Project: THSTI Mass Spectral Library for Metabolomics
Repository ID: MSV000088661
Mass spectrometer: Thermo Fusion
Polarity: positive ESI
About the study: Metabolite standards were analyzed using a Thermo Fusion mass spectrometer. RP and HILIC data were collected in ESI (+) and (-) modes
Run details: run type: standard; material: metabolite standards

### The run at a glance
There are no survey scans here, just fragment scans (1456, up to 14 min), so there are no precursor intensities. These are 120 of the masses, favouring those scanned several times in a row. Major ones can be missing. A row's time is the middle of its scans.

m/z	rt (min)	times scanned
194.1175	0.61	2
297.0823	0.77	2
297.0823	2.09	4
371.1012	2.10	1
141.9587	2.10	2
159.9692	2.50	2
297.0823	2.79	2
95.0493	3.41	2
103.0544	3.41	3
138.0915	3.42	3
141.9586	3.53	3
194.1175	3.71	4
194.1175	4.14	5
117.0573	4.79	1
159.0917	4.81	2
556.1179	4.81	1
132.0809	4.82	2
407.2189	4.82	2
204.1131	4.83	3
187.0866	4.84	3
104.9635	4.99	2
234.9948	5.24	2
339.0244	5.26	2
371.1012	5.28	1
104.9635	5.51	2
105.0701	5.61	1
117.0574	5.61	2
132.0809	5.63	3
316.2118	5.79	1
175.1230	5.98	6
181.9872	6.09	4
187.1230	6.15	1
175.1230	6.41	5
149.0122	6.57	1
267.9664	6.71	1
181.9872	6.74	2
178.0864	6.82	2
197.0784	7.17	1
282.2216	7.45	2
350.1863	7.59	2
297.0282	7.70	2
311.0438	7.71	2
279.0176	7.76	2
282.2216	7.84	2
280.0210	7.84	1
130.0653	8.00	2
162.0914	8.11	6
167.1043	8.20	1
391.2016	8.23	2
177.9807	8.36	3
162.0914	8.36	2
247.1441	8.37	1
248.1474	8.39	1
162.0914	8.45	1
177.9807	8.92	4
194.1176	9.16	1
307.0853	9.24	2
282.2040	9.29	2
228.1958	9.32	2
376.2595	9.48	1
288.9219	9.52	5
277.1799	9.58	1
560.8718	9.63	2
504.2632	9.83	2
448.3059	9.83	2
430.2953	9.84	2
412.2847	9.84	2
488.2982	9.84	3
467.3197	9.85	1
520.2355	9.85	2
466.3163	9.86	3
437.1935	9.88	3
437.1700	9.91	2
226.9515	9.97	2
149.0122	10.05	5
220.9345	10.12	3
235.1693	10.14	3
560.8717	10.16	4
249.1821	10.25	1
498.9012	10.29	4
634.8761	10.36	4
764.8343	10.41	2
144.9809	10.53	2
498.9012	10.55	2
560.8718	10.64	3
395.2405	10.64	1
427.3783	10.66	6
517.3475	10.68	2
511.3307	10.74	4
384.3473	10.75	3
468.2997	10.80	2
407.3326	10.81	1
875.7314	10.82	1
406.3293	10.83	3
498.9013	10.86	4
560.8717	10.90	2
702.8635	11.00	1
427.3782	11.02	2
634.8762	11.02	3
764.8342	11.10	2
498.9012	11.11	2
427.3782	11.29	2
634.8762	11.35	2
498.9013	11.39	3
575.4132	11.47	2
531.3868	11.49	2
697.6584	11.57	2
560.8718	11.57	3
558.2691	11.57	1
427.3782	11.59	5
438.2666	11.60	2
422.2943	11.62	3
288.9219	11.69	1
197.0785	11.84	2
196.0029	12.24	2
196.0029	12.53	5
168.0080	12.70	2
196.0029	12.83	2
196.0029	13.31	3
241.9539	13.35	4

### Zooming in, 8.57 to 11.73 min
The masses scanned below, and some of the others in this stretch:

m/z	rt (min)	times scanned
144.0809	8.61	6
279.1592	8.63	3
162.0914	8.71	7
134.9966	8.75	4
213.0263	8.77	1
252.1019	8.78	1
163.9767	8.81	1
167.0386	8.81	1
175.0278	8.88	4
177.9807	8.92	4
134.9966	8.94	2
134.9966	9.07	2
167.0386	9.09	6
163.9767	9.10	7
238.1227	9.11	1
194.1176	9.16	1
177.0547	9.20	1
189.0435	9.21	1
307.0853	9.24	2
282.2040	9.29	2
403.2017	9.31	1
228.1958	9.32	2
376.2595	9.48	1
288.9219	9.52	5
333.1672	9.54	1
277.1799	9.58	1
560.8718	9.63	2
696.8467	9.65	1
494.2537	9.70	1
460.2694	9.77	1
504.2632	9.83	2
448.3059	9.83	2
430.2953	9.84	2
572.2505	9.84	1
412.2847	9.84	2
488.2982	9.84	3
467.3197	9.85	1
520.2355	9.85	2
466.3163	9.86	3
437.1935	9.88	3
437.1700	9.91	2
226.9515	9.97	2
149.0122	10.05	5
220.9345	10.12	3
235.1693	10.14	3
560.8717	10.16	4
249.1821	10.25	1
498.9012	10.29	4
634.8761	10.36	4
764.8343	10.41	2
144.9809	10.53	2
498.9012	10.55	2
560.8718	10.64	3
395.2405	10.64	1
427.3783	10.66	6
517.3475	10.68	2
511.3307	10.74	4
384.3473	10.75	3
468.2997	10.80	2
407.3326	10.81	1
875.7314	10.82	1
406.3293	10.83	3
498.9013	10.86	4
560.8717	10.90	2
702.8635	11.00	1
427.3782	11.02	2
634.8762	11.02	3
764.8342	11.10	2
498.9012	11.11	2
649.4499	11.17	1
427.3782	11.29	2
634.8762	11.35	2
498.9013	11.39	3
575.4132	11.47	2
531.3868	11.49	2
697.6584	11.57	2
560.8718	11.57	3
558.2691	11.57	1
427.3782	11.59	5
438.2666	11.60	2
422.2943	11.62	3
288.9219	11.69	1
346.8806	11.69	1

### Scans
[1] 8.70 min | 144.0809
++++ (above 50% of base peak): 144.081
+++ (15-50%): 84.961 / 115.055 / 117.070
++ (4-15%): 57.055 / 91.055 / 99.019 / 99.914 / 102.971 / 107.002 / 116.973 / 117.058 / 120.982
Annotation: Ion formula C10H10N+; adduct and structure open. This scan alone may not settle the call.

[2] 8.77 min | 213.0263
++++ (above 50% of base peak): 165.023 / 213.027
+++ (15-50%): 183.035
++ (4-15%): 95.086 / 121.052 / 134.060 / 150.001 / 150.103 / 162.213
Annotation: Ion C7H9N4S2+, likely [M+H]+ of C7H8N4S2; structure open.
Ranked candidates for C7H8N4S2 [M+H]+: 4,7-bis(methylsulfanyl)-1H-imidazo[4,5-d]pyridazine, CSc1nnc(SC)c2[nH]cnc12: 0.11 | not listed: 0.89
Peak assignments: 121.052 C5H5N4+ loss of C2H4S2 | 165.023 C6H5N4S+ loss of CH4S | 213.027 precursor

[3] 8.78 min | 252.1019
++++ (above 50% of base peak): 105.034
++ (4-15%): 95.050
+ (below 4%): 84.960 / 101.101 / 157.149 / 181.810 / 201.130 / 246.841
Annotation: Ion formula probably C16H14NO2+.
Peak assignments: 95.050 C6H7O+ | 105.034 C7H5O+

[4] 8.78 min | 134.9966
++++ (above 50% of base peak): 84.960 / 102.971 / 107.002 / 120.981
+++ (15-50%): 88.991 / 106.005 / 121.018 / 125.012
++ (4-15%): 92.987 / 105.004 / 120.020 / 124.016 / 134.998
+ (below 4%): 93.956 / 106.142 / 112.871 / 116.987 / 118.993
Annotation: Probably not a sample metabolite as such: calcium adduct ion, CaC2H7O4+.

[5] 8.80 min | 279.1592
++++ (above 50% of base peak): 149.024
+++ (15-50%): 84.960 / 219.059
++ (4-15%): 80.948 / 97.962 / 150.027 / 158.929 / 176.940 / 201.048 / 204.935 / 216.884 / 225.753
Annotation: Ion C16H23O4+, likely [M+H]+ of C16H22O4; structure open. Likely class: Benzene and substituted derivatives.
Peak assignments: 149.024 C8H5O3+

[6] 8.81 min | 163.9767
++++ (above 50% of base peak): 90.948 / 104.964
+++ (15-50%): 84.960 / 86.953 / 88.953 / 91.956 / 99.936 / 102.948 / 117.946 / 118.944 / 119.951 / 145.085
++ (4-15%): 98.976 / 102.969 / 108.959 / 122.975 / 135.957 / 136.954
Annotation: Reads as inorganic or metal-containing ion.

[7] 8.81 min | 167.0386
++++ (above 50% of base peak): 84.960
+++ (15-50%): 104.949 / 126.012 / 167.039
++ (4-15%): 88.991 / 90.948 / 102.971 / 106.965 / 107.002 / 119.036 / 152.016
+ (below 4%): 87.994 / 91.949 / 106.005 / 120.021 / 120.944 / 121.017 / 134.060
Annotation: Ion formula C6H7N4S+; adduct and structure open. Some main peaks are unassigned, so the spectrum may be mixed.

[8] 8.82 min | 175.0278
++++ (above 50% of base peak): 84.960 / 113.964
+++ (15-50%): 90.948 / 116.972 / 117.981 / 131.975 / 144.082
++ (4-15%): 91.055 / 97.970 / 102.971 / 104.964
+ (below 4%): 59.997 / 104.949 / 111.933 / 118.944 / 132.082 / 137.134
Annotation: Reads as inorganic or metal-containing ion.

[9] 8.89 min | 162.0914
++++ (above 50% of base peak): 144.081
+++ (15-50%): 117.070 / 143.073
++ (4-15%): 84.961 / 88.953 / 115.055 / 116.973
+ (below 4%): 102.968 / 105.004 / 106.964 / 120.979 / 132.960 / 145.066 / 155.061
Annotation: Ion C10H12NO+, likely [M+H]+ of C10H11NO; structure open. Likely class: Indoles and derivatives.
Ranked candidates for C10H11NO [M+H]+: Indole-3-ethanol, OCCc1c[nH]c2ccccc12: 0.31 | 2-(2H-isoindol-5-yl)ethanol, OCCc1ccc2c[nH]cc2c1: 0.03 | not listed: 0.66
Peak assignments: 115.055 C9H7+ loss of CH5NO | 117.070 C9H9+ loss of CH3NO | 143.073 C10H9N+• | 144.081 C10H10N+ loss of H2O

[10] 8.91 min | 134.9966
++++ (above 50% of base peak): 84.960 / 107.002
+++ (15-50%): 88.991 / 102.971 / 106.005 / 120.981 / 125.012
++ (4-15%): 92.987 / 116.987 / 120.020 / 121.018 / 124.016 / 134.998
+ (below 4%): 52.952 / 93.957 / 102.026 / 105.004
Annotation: Probably not a sample metabolite as such: calcium adduct ion, CaC2H7O4+.

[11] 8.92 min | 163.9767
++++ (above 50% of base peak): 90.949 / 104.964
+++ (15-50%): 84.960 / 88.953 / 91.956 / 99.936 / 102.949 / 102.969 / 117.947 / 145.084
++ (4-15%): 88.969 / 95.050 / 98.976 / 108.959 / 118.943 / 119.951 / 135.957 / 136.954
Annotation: Reads as inorganic or metal-containing ion.

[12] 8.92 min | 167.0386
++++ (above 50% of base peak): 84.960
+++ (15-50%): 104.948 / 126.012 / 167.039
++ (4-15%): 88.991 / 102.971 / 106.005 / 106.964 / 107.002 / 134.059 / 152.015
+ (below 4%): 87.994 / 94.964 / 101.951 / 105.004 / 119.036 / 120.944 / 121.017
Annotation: Ion formula C6H7N4S+; adduct and structure open. Some main peaks are unassigned, so the spectrum may be mixed.

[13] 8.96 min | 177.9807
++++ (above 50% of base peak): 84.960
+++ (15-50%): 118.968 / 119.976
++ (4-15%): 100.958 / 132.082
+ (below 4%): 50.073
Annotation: Reads as inorganic or metal-containing ion.

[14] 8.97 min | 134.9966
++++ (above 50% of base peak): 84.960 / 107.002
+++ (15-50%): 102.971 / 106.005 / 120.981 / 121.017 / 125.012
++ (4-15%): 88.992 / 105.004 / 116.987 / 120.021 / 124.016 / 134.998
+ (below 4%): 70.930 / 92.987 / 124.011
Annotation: Probably not a sample metabolite as such: calcium adduct ion, CaC2H7O4+.

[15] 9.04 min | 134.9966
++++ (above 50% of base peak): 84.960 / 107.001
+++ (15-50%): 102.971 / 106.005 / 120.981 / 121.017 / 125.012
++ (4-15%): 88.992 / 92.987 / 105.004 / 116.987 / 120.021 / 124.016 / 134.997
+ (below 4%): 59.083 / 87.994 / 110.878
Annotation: Probably not a sample metabolite as such: calcium adduct ion, CaC2H7O4+.

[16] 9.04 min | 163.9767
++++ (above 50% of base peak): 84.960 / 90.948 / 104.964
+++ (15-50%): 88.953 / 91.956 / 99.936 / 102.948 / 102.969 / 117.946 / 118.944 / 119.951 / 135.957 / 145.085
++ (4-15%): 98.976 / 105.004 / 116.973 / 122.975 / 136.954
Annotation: Reads as inorganic or metal-containing ion.

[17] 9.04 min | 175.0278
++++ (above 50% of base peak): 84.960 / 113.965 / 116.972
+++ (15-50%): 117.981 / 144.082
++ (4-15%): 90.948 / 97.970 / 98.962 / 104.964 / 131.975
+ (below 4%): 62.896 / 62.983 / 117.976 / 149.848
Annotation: Reads as inorganic or metal-containing ion.

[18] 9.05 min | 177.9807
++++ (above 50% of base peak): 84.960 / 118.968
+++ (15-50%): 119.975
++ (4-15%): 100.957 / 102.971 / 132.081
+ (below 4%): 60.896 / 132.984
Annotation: Reads as inorganic or metal-containing ion.

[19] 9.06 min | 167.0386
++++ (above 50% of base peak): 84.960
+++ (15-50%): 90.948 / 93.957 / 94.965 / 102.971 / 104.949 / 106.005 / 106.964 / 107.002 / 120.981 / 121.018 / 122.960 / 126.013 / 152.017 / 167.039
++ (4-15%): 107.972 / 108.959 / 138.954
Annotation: Ion formula C6H7N4S+; adduct and structure open. This scan alone may not settle the call. Some main peaks are unassigned, so the spectrum may be mixed.

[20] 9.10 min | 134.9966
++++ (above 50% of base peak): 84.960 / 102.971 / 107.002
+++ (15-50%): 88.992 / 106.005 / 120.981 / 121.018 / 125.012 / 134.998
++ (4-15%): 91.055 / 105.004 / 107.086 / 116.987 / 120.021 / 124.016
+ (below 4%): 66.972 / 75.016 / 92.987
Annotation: Probably not a sample metabolite as such: calcium adduct ion, CaC2H7O4+.

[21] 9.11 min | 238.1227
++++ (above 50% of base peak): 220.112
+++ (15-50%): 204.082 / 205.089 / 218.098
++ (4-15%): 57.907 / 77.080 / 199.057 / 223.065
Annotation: Ion C16H16NO+, likely [M+H]+ of C16H15NO; structure open.
Peak assignments: 205.089 C15H11N+• | 220.112 C16H14N+ loss of H2O

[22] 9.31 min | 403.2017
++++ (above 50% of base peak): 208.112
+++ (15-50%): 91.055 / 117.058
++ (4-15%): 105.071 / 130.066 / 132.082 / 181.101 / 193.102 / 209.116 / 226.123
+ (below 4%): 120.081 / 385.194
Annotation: Ion formula probably C25H27N2O3+.
Peak assignments: 91.055 C7H7+ | 105.071 C8H9+ | 117.058 C8H7N+• | 130.066 C9H8N+ | 132.082 C9H10N+ | 181.101 C14H13+ | 193.102 C15H13+ | 208.112 C15H14N+ | 226.123 C15H16NO+

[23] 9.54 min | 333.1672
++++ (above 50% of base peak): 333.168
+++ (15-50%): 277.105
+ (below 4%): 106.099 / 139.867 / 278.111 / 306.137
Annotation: Ion formula C17H26NaO5+; adduct and structure open.
Peak assignments: 277.105 C13H18NaO5+ loss of C4H8 | 333.168 precursor

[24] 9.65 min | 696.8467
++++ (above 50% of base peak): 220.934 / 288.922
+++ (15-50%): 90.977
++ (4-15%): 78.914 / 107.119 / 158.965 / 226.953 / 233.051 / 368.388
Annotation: Reads as inorganic or metal-containing ion.

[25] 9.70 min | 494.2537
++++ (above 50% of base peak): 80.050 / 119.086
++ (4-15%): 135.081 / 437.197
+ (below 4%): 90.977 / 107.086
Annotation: Formula only (level 4): C29H35NO6, [M+H]+.
Peak assignments: 80.050 C5H6N+ | 119.086 C9H11+ | 135.081 C9H11O+ | 437.197 C26H29O6+ loss of C3H7N

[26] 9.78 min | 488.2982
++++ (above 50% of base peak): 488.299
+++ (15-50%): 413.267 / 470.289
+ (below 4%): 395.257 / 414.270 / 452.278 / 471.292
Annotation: [M+Na]+ of C26H43NO6; probably glycocholic acid, CC(CCC(=O)NCC(=O)O)C1CCC2C3C(O)CC4CC(O)CCC4(C)C3CC(O)C12C or a near isomer. Likely class: Steroids and steroid derivatives.
Ranked candidates for C26H43NO6 [M+Na]+: glycocholic acid, CC(CCC(=O)NCC(=O)O)C1CCC2C3C(O)CC4CC(O)CCC4(C)C3CC(O)C12C: 0.39 | CC(CCC(=O)NCC(=O)O)C1CCC2C3CC(O)C4CC(O)CCC4(C)C3CC(O)C12C: 0.11 | CC(CCC(=O)NCC(=O)O)C1CCC2C3(O)CCC4CC(O)CCC4(C)C3CC(O)C12C: 0.05 | not listed: 0.45
Peak assignments: 395.257 C24H36NaO3+ loss of C2H7NO3 | 413.267 C24H38NaO4+ loss of C2H5NO2 | 470.289 C26H41NNaO5+ loss of H2O | 488.299 precursor

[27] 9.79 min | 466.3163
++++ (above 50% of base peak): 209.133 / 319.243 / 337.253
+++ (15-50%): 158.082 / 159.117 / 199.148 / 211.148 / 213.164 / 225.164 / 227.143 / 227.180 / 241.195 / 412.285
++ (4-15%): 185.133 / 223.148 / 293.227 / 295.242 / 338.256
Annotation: Comes out with scan 26, and the two masses fit one molecule, C26H43NO6, as [M+Na]+ there and [M+H]+ here. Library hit: glycocholic acid; C26H43NO6; [M+H]+; CC(CCC(O)=NCC(=O)O)C1CCC2C3C(O)CC4CC(O)CCC4(C)C3CC(O)C12C. (Lipids and lipid-like molecules / Steroids and steroid derivatives).
Peak assignments: 158.082 C7H12NO3+ | 159.117 C12H15+ | 185.133 C14H17+ | 199.148 C15H19+ | 209.133 C16H17+ | 211.148 C16H19+ | 213.164 C16H21+ | 223.148 C17H19+ | 225.164 C17H21+ | 227.143 C16H19O+ | 241.195 C18H25+ | 319.243 C24H31+ | 337.253 C24H33O+ | 412.285 C26H38NO3+ loss of 3 H2O

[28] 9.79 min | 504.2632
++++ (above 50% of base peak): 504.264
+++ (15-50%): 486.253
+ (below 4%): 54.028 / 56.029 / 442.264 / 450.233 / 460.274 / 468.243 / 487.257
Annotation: Neutral losses: H2O to 486.253. Formula candidates: C24H42NO8S+ 0.79. If right, neutral C24H41NO8S, [M+H]+. If C24H42NO8S+: peaks explained: 486.253 C24H40NO7S+, 468.243 C24H38NO6S+, 460.274 C23H42NO6S+.

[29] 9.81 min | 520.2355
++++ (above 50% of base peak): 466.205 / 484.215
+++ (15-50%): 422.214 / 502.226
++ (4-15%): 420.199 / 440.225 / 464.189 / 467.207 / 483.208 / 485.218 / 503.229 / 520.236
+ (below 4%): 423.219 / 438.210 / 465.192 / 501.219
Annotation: Neutral losses: H2O to 502.226, 2 H2O to 484.215, 3 H2O to 466.205.

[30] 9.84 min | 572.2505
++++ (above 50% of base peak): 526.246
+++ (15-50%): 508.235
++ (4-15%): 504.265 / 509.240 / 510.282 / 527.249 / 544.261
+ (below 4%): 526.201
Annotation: Neutral losses: CH2O2 to 526.246, CH2O2 + H2O to 508.235. Formula candidates: C25H43NNaO10S+ 0.20.

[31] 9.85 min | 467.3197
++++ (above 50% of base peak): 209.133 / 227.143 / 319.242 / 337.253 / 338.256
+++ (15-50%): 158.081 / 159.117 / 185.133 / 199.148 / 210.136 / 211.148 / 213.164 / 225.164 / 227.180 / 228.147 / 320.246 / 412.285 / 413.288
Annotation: Likely glycocholic acid, CC(CCC(=O)NCC(=O)O)C1CCC2C3C(O)CC4CC(O)CCC4(C)C3CC(O)C12C (C26H43NO6, [M+H]+). Likely class: Steroids and steroid derivatives. The selected precursor is its M+1 isotope peak.

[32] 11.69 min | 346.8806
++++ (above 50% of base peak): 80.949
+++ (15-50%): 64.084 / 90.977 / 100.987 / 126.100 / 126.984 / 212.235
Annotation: Reads as inorganic or metal-containing ion.

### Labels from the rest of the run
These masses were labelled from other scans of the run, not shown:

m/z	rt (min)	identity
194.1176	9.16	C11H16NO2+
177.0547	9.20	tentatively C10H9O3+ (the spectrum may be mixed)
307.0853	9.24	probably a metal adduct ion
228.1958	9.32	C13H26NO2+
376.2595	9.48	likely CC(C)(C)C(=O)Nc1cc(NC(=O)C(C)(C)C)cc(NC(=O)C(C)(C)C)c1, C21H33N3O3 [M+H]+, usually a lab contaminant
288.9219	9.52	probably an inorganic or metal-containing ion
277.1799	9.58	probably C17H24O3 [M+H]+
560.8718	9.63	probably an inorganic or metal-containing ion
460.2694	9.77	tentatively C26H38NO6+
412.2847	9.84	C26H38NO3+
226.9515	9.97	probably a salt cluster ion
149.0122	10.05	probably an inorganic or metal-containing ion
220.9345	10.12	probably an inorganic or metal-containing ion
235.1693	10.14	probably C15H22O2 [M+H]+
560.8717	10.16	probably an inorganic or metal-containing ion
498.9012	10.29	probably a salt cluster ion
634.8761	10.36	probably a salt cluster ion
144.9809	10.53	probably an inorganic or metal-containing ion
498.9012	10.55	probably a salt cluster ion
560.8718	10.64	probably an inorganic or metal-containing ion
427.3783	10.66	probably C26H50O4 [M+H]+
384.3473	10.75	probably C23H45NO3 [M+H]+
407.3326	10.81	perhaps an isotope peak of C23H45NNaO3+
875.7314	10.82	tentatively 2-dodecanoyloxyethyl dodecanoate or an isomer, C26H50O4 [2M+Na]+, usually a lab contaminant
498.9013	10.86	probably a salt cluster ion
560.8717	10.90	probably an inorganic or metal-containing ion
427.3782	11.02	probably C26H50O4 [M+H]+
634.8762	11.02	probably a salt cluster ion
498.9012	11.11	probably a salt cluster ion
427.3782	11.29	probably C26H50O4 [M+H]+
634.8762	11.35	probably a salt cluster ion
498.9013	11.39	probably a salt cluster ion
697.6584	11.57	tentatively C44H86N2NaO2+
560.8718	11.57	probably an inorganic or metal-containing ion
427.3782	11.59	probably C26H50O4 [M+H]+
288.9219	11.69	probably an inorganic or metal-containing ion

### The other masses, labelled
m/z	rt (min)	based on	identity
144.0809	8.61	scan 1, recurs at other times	probably C10H10N+ (perhaps background, or a peak's tail)
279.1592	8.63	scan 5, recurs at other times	probably C16H22O4 [M+H]+ (perhaps background, or a peak's tail)
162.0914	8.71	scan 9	probably C10H11NO [M+H]+
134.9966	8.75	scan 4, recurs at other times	probably a calcium adduct ion (perhaps background, or a peak's tail)
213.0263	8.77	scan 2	probably C7H8N4S2 [M+H]+
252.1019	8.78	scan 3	tentatively C16H14NO2+
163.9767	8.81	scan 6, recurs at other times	probably an inorganic or metal-containing ion (perhaps background, or a peak's tail)
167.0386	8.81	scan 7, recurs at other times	probably C6H7N4S+ (the spectrum may be mixed) (perhaps background, or a peak's tail)
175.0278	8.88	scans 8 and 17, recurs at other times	probably an inorganic or metal-containing ion (perhaps background, or a peak's tail)
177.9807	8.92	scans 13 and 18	probably an inorganic or metal-containing ion
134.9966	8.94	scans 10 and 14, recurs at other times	probably a calcium adduct ion (perhaps background, or a peak's tail)
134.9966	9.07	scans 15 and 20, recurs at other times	probably a calcium adduct ion (perhaps background, or a peak's tail)
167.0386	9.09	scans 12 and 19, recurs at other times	probably C6H7N4S+ (the spectrum may be mixed) (perhaps background, or a peak's tail)
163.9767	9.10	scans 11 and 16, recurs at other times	probably an inorganic or metal-containing ion (perhaps background, or a peak's tail)
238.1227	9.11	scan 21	probably C16H15NO [M+H]+
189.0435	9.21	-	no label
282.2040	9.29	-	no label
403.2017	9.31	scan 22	tentatively C25H27N2O3+
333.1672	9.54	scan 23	C17H26NaO5+
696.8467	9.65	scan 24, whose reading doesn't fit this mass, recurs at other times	no label (perhaps background, or a peak's tail)
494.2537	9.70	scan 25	probably C29H35NO6 [M+H]+
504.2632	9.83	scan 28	no label
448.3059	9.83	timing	probably [M+H-H2O]+ of the molecule that gives 466.3163 (putatively glycocholic acid)
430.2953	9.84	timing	probably [M+H-2H2O]+ of the molecule that gives 466.3163 (putatively glycocholic acid)
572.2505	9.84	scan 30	no label
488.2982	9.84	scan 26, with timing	probably [M+Na]+ of the molecule that gives 466.3163 (putatively glycocholic acid)
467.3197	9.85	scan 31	perhaps an isotope peak of C26H44NO6+
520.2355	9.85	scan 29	no label
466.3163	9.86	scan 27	putatively glycocholic acid, C26H43NO6 [M+H]+
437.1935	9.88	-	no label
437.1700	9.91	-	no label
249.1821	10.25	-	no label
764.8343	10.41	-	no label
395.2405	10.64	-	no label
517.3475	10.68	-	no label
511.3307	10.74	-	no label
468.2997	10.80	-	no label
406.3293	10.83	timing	probably [M+Na]+ of the molecule that gives 384.3473 (C23H45NO3)
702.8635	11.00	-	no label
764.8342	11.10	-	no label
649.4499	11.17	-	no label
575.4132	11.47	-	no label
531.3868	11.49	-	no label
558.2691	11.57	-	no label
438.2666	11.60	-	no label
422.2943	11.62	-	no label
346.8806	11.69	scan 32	probably an inorganic or metal-containing ion

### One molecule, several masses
- At 9.86 min, 4 masses probably come from one molecule, putatively glycocholic acid (C26H43NO6): 466.3163 [M+H]+, 488.2982 [M+Na]+, 448.3059 [M+H-H2O]+ and 430.2953 [M+H-2H2O]+.
- At 10.75 min, 2 masses probably come from one molecule, C23H45NO3: 384.3473 [M+H]+ and 406.3293 [M+Na]+.